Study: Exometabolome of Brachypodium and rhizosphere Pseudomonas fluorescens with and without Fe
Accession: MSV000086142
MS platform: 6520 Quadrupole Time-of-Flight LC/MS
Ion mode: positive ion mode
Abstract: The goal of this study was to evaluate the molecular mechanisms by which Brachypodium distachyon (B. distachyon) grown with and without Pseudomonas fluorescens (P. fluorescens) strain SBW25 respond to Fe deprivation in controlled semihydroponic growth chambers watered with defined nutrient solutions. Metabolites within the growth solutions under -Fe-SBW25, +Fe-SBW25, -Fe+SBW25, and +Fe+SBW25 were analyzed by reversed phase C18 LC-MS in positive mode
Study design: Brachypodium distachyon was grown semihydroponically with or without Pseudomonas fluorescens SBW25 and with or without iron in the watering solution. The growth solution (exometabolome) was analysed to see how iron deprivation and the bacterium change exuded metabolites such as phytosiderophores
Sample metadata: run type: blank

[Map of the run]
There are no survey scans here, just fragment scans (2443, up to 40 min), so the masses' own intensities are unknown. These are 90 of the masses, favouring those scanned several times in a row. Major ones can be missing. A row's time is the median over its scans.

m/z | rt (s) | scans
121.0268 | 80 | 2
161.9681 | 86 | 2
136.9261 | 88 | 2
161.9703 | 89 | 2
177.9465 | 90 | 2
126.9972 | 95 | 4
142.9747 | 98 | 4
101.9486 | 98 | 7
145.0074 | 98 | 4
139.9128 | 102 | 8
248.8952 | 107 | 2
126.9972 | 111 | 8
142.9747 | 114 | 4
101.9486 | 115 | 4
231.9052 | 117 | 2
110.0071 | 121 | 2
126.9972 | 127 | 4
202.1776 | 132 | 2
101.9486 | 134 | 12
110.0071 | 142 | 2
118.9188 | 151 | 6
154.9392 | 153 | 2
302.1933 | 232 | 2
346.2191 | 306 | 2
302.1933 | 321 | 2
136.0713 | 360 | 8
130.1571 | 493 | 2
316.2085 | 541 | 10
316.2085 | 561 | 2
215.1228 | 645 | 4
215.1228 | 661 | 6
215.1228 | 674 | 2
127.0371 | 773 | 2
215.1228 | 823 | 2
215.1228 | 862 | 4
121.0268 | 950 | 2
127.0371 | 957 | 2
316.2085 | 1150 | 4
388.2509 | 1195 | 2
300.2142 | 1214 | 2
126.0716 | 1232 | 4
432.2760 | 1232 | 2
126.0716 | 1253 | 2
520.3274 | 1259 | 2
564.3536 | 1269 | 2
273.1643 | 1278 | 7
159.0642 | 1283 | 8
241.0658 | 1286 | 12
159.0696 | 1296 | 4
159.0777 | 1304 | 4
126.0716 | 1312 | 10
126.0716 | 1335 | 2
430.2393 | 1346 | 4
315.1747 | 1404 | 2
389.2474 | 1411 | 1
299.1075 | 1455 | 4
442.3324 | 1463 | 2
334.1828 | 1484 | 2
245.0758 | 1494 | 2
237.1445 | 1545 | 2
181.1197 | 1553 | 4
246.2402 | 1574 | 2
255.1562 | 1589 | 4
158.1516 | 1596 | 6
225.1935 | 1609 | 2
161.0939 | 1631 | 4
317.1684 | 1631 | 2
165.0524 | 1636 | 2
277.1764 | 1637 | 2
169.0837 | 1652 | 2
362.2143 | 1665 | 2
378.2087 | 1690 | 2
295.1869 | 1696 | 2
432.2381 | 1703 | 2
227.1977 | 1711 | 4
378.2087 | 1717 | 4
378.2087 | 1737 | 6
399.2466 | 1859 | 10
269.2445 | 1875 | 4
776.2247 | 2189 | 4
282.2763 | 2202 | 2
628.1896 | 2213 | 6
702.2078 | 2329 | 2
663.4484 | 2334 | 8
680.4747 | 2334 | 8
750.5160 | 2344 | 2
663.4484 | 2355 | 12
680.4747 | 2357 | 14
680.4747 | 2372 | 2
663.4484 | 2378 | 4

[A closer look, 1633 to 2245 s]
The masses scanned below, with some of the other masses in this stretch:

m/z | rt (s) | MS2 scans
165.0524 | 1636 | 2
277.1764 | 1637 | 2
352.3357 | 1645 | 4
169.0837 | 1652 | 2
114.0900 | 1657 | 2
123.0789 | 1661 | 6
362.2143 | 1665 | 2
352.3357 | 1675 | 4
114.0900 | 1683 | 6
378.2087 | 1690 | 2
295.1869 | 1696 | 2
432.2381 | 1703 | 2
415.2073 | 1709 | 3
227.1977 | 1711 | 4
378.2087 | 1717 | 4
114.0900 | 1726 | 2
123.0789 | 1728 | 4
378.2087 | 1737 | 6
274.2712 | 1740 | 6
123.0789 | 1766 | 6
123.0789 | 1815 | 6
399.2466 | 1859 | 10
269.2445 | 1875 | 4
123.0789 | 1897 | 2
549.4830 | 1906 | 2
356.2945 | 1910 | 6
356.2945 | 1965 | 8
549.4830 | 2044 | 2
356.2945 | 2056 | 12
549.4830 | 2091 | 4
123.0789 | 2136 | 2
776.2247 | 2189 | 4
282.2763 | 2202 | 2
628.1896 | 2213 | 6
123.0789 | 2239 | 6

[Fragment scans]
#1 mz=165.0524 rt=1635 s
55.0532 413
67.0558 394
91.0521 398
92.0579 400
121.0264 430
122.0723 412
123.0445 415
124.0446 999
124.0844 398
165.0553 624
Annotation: Precursor loses C2H2O3 to 91.0521. By mass alone: 55.0532 C4H7+.

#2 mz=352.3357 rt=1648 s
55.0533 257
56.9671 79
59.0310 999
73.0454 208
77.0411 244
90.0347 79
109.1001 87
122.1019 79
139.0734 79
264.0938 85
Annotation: By mass alone: 109.1001 C8H13+, 55.0533 C4H7+.

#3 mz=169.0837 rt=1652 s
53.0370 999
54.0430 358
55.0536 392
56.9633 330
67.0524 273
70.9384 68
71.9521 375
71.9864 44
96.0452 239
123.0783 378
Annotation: Precursor loses CH2O2 to 123.0783. By mass alone: 55.0536 C4H7+.

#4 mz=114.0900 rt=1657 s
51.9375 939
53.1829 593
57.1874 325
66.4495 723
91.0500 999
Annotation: Best ion formula, uncertain: C6H12NO+. This scan alone may not settle the call. Much of the strong signal is not assigned to this ion.

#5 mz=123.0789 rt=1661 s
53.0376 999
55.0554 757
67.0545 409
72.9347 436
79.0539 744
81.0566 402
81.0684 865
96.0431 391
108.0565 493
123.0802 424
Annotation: Best ion formula, uncertain: C8H11O+.

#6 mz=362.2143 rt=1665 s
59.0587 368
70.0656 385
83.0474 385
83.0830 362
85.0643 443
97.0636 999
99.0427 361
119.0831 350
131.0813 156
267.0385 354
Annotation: Best ion formula, uncertain: C17H32NO7+.

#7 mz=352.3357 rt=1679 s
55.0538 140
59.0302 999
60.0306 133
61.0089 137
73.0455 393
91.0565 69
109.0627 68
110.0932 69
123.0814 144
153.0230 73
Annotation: By mass alone: 55.0538 C4H7+.

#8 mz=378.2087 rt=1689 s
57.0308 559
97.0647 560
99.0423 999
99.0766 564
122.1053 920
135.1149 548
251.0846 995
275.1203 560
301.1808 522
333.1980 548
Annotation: Composition C17H32NO8+; not identified further. This scan alone may not settle the call. Much of the strong signal is not assigned to this ion.

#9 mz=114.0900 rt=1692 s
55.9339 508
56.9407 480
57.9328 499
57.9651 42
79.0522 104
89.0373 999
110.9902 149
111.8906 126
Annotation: Composition C6H12NO+; not identified further. This scan alone may not settle the call. Much of the strong signal is not assigned to this ion.

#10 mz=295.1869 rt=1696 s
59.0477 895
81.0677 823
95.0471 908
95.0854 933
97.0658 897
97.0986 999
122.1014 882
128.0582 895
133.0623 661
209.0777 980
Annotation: Best ion formula, uncertain: C17H27O4+. This scan alone may not settle the call. Much of the strong signal is not assigned to this ion.

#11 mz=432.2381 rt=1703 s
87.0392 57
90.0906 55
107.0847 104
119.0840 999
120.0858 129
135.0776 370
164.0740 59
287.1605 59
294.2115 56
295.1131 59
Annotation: C24H34NO6+; most likely C24H30O6 as [M+NH4]+. No structure assigned. This scan alone may not settle the call.
Peak formulas, by exact mass:
  287.1605 C18H23O3+
  119.0840 C9H11+
  107.0847 C8H11+
Possible structures for C24H30O6 [M+NH4]+ (probability):
  Eplerenone, COC(=O)C1C=C2CC(=O)CCC2(C)C23OC2CC2(C)C(CCC24CCC(=O)O4)C13 (0.06)
  Dimethyldibenzylidene sorbitol, Cc1ccc(C2OC3COC(c4ccc(C)c(C)c4)OC3C(C(O)CO)O2)cc1C (0.04)
  CCc1ccc(C2OC3COC(c4ccc(CC)cc4)OC3C(C(O)CO)O2)cc1 (0.03)
  something else (0.87)

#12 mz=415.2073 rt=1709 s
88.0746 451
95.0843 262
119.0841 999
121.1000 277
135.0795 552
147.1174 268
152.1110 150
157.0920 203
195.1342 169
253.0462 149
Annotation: By mass alone: 121.1000 C9H13+, 119.0841 C9H11+, 95.0843 C7H11+, 88.0746 C4H10NO+.

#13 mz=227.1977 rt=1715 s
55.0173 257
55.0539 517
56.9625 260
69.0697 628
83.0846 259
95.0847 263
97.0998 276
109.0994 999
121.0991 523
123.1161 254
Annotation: C14H27O2+; most likely C14H26O2 as [M+H]+. No structure assigned.
Peak formulas, by exact mass:
  123.1161 C9H15+
  121.0991 C9H13+
  109.0994 C8H13+
  97.0998 C7H13+
  95.0847 C7H11+
  83.0846 C6H11+
  69.0697 C5H9+
  55.0539 C4H7+
  55.0173 C3H3O+

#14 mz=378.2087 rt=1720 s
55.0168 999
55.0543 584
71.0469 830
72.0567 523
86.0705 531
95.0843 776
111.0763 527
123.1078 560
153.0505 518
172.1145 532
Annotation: Best ion formula, uncertain: C17H32NO8+. The call may need more than this one scan. Much of the strong signal is not assigned to this ion.

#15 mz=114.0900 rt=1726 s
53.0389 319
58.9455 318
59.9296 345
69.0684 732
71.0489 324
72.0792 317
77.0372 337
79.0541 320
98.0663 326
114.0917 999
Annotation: C6H12NO+; most likely C6H11NO as [M+H]+. No structure assigned.
Peak formulas, by exact mass:
  114.0917 C6H12NO+ (precursor)
  79.0541 C6H7+
  72.0792 C4H10N+
  71.0489 C4H7O+
  69.0684 C5H9+
  53.0389 C4H5+
Possible structures for C6H11NO [M+H]+ (probability):
  Caprolactam, OC1=NCCCCC1 (0.17)
  cyclopentanecarboxamide, NC(=O)C1CCCC1 (0.03)
  something else (0.80)

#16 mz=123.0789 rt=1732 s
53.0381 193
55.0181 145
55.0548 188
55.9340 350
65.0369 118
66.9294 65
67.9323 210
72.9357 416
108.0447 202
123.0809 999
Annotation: Best ion formula, uncertain: C8H11O+. This scan alone may not settle the call.

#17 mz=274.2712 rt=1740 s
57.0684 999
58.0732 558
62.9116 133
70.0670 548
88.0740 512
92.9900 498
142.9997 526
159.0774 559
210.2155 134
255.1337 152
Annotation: C16H36NO2+; most likely C16H35NO2 as [M+H]+. No structure assigned. Much of the strong signal is not assigned to this ion.

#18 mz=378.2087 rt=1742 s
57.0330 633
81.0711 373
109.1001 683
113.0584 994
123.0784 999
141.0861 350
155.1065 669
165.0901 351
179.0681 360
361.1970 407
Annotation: Best ion formula, uncertain: C17H32NO8+. This scan alone may not settle the call.

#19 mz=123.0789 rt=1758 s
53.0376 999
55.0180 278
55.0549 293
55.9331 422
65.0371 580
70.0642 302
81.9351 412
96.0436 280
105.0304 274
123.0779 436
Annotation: By mass alone: 55.0180 C3H3O+, 53.0376 C4H5+.

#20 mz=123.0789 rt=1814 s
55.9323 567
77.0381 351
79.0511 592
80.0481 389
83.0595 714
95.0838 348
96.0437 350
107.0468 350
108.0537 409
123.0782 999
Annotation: Best ion formula, uncertain: C8H11O+. Much of the strong signal is not assigned to this ion.

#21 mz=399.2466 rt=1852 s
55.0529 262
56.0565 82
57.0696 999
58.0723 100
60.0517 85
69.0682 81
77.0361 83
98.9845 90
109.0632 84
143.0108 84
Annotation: [M+H]+ of C18H39O7P; best candidate, uncertain: Tri(butoxyethyl)phosphate, CCCCOCCOP(=O)(OCCOCCCC)OCCOCCCC.
Peak formulas, by exact mass:
  109.0632 C7H9O+
  57.0696 C4H9+
  55.0529 C4H7+
Possible structures for C18H39O7P [M+H]+ (probability):
  Tri(butoxyethyl)phosphate, CCCCOCCOP(=O)(OCCOCCCC)OCCOCCCC (0.62)
  tris[2-[(2-methylpropan-2-yl)oxy]ethyl] phosphate, CC(C)(C)OCCOP(=O)(OCCOC(C)(C)C)OCCOC(C)(C)C (0.05)
  tris[2-(2-methylpropoxy)ethyl] phosphate, CC(C)COCCOP(=O)(OCCOCC(C)C)OCCOCC(C)C (0.04)
  something else (0.29)

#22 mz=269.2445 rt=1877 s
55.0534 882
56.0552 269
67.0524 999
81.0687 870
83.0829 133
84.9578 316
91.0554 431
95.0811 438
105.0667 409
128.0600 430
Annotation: Best ion formula, uncertain: C17H33O2+. Much of the strong signal is not assigned to this ion.

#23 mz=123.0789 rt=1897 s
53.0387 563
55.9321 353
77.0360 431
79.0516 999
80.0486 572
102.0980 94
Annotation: Best ion formula, uncertain: C8H11O+. This scan alone may not settle the call. Much of the strong signal is not assigned to this ion.

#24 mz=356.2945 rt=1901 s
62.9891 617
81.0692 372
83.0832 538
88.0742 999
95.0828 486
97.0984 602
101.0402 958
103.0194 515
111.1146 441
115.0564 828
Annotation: Formula candidates: C21H42NOS+ 0.33. By mass alone: 88.0742 C4H10NO+, 81.0692 C6H9+.

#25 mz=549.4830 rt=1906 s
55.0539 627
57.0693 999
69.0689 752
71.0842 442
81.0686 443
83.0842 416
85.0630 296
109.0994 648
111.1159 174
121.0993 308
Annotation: C35H65O4+; most likely C35H66O5 as [M+H-H2O]+. No structure assigned. Class: Glycerolipids. This scan alone may not settle the call.
Peak formulas, by exact mass:
  121.0993 C9H13+
  111.1159 C8H15+
  109.0994 C8H13+
  83.0842 C6H11+
  81.0686 C6H9+
  71.0842 C5H11+
  69.0689 C5H9+
  57.0693 C4H9+
  55.0539 C4H7+

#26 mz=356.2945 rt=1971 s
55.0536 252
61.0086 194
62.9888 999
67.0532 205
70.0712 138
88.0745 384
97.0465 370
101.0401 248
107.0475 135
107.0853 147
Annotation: By mass alone: 107.0853 C8H11+, 88.0745 C4H10NO+, 67.0532 C5H7+, 55.0536 C4H7+.

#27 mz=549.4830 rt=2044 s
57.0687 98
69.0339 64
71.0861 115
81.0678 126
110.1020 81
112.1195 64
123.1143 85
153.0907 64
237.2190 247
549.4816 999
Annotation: Composition C35H65O4+; not identified further. This scan alone may not settle the call.

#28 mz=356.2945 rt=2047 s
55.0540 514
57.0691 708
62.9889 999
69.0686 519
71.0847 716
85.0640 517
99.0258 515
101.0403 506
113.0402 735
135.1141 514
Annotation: Formula candidates: C21H42NOS+ 0.64. The first would be C21H41NOS as [M+H]+. Under C21H42NOS+: peaks explained: 113.0402 C6H9S+, 101.0403 C5H9S+, 99.0258 C5H7S+, 85.0640 C5H9O+, 71.0847 C5H11+, 69.0686 C5H9+, 62.9889 CH3OS+, 57.0691 C4H9+, 55.0540 C4H7+.

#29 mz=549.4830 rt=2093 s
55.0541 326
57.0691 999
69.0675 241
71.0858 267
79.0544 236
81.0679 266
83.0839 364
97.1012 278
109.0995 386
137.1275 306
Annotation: C35H65O4+; most likely C35H66O5 as [M+H-H2O]+. No structure assigned. Class: Glycerolipids. This scan alone may not settle the call.
Peak formulas, by exact mass:
  109.0995 C8H13+
  97.1012 C7H13+
  83.0839 C6H11+
  79.0544 C6H7+
  71.0858 C5H11+
  57.0691 C4H9+
  55.0541 C4H7+

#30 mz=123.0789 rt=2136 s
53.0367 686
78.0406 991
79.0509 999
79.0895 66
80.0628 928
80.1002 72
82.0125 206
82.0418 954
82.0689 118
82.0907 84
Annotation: Composition C8H11O+; not identified further. This scan alone may not settle the call. Much of the strong signal is not assigned to this ion.

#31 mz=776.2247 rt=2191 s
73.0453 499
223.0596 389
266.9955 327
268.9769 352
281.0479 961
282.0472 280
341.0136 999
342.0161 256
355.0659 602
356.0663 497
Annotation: No annotation.

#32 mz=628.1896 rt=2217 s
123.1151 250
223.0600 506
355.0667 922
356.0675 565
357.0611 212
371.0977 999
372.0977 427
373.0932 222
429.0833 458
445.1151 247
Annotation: Likely siloxane background ion.

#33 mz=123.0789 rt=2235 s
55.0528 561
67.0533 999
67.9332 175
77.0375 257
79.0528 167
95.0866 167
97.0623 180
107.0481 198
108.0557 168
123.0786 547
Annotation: Best ion formula, uncertain: C8H11O+.
Peak formulas, by exact mass:
  123.0786 C8H11O+ (precursor)
  108.0557 C7H8O+•
  107.0481 C7H7O+
  79.0528 C6H7+
  77.0375 C6H5+
  67.0533 C5H7+
  55.0528 C4H7+
Possible structures for C8H10O [M+H]+ (probability):
  7-methylbicyclo[3.2.0]hept-4-en-6-one, CC1C(=O)C2=CCCC21 (0.04)
  tetracyclo[5.1.0.01,3.04,6]octan-5-ol, OC1C2C1C1CC13CC23 (0.03)
  2,4-dimethylphenol, Cc1ccc(O)c(C)c1 (0.03)
  something else (0.90)

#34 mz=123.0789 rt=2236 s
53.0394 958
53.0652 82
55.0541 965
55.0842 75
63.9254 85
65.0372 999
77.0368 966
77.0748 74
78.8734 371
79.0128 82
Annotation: Composition C8H11O+; not identified further. This scan alone may not settle the call.

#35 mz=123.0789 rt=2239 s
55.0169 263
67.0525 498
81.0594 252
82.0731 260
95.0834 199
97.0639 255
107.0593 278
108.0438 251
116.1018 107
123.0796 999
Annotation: Best ion formula, uncertain: C8H11O+. This scan alone may not settle the call. Much of the strong signal is not assigned to this ion.

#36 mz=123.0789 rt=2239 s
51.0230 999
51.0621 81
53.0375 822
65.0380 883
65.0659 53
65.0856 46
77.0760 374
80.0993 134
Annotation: Best ion formula, uncertain: C8H11O+.
Peak formulas, by exact mass:
  65.0380 C5H5+
  53.0375 C4H5+
  51.0230 C4H3+

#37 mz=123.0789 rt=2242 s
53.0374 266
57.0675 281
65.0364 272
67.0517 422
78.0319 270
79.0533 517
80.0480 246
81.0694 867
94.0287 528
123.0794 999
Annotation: Best ion formula, uncertain: C8H11O+.

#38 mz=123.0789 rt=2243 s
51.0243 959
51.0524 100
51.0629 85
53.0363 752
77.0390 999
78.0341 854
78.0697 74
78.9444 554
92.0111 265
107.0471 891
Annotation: C8H11O+; most likely C8H10O as [M+H]+. No structure assigned. Much of the strong signal is not assigned to this ion.

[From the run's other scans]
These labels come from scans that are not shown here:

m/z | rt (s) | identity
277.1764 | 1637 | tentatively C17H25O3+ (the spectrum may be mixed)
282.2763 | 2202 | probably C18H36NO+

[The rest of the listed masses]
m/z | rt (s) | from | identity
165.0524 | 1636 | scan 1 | unlabelled
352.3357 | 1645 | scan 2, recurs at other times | unlabelled (perhaps background, or a peak's tail)
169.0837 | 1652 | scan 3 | unlabelled
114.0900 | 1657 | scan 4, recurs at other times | tentatively C6H12NO+ (the spectrum may be mixed) (perhaps background, or a peak's tail)
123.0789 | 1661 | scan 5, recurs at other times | tentatively C8H11O+ (perhaps background, or a peak's tail)
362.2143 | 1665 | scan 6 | tentatively C17H32NO7+
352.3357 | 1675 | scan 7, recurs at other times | unlabelled (perhaps background, or a peak's tail)
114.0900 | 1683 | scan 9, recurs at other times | probably C6H12NO+ (the spectrum may be mixed) (perhaps background, or a peak's tail)
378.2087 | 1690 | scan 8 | probably C17H32NO8+ (the spectrum may be mixed)
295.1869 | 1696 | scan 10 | tentatively C17H27O4+ (the spectrum may be mixed)
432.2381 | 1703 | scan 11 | probably C24H30O6 [M+NH4]+
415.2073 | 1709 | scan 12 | unlabelled
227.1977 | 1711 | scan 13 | probably C14H26O2 [M+H]+
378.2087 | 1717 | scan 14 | tentatively C17H32NO8+ (the spectrum may be mixed)
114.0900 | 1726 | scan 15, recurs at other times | probably C6H11NO [M+H]+ (perhaps background, or a peak's tail)
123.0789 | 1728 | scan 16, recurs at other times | tentatively C8H11O+ (perhaps background, or a peak's tail)
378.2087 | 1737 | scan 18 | tentatively C17H32NO8+
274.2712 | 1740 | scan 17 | probably C16H35NO2 [M+H]+ (the spectrum may be mixed)
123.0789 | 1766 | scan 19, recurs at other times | unlabelled (perhaps background, or a peak's tail)
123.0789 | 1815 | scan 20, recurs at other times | tentatively C8H11O+ (the spectrum may be mixed) (perhaps background, or a peak's tail)
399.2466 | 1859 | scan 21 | tentatively Tri(butoxyethyl)phosphate, C18H39O7P [M+H]+, usually a lab contaminant
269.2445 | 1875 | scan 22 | tentatively C17H33O2+ (the spectrum may be mixed)
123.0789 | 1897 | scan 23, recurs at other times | tentatively C8H11O+ (the spectrum may be mixed) (perhaps background, or a peak's tail)
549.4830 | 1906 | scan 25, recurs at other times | probably C35H66O5 [M+H-H2O]+ (perhaps background, or a peak's tail)
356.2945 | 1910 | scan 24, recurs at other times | unlabelled (perhaps background, or a peak's tail)
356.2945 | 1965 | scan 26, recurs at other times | unlabelled (perhaps background, or a peak's tail)
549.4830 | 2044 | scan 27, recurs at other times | probably C35H65O4+ (perhaps background, or a peak's tail)
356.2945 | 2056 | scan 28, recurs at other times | unlabelled (perhaps background, or a peak's tail)
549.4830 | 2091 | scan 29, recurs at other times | probably C35H66O5 [M+H-H2O]+ (perhaps background, or a peak's tail)
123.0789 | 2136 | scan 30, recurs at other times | probably C8H11O+ (the spectrum may be mixed) (perhaps background, or a peak's tail)
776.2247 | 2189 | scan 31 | unlabelled
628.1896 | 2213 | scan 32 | probably a siloxane background ion
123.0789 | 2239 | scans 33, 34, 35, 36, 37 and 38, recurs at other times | probably C8H10O [M+H]+ (the spectrum may be mixed) (perhaps background, or a peak's tail)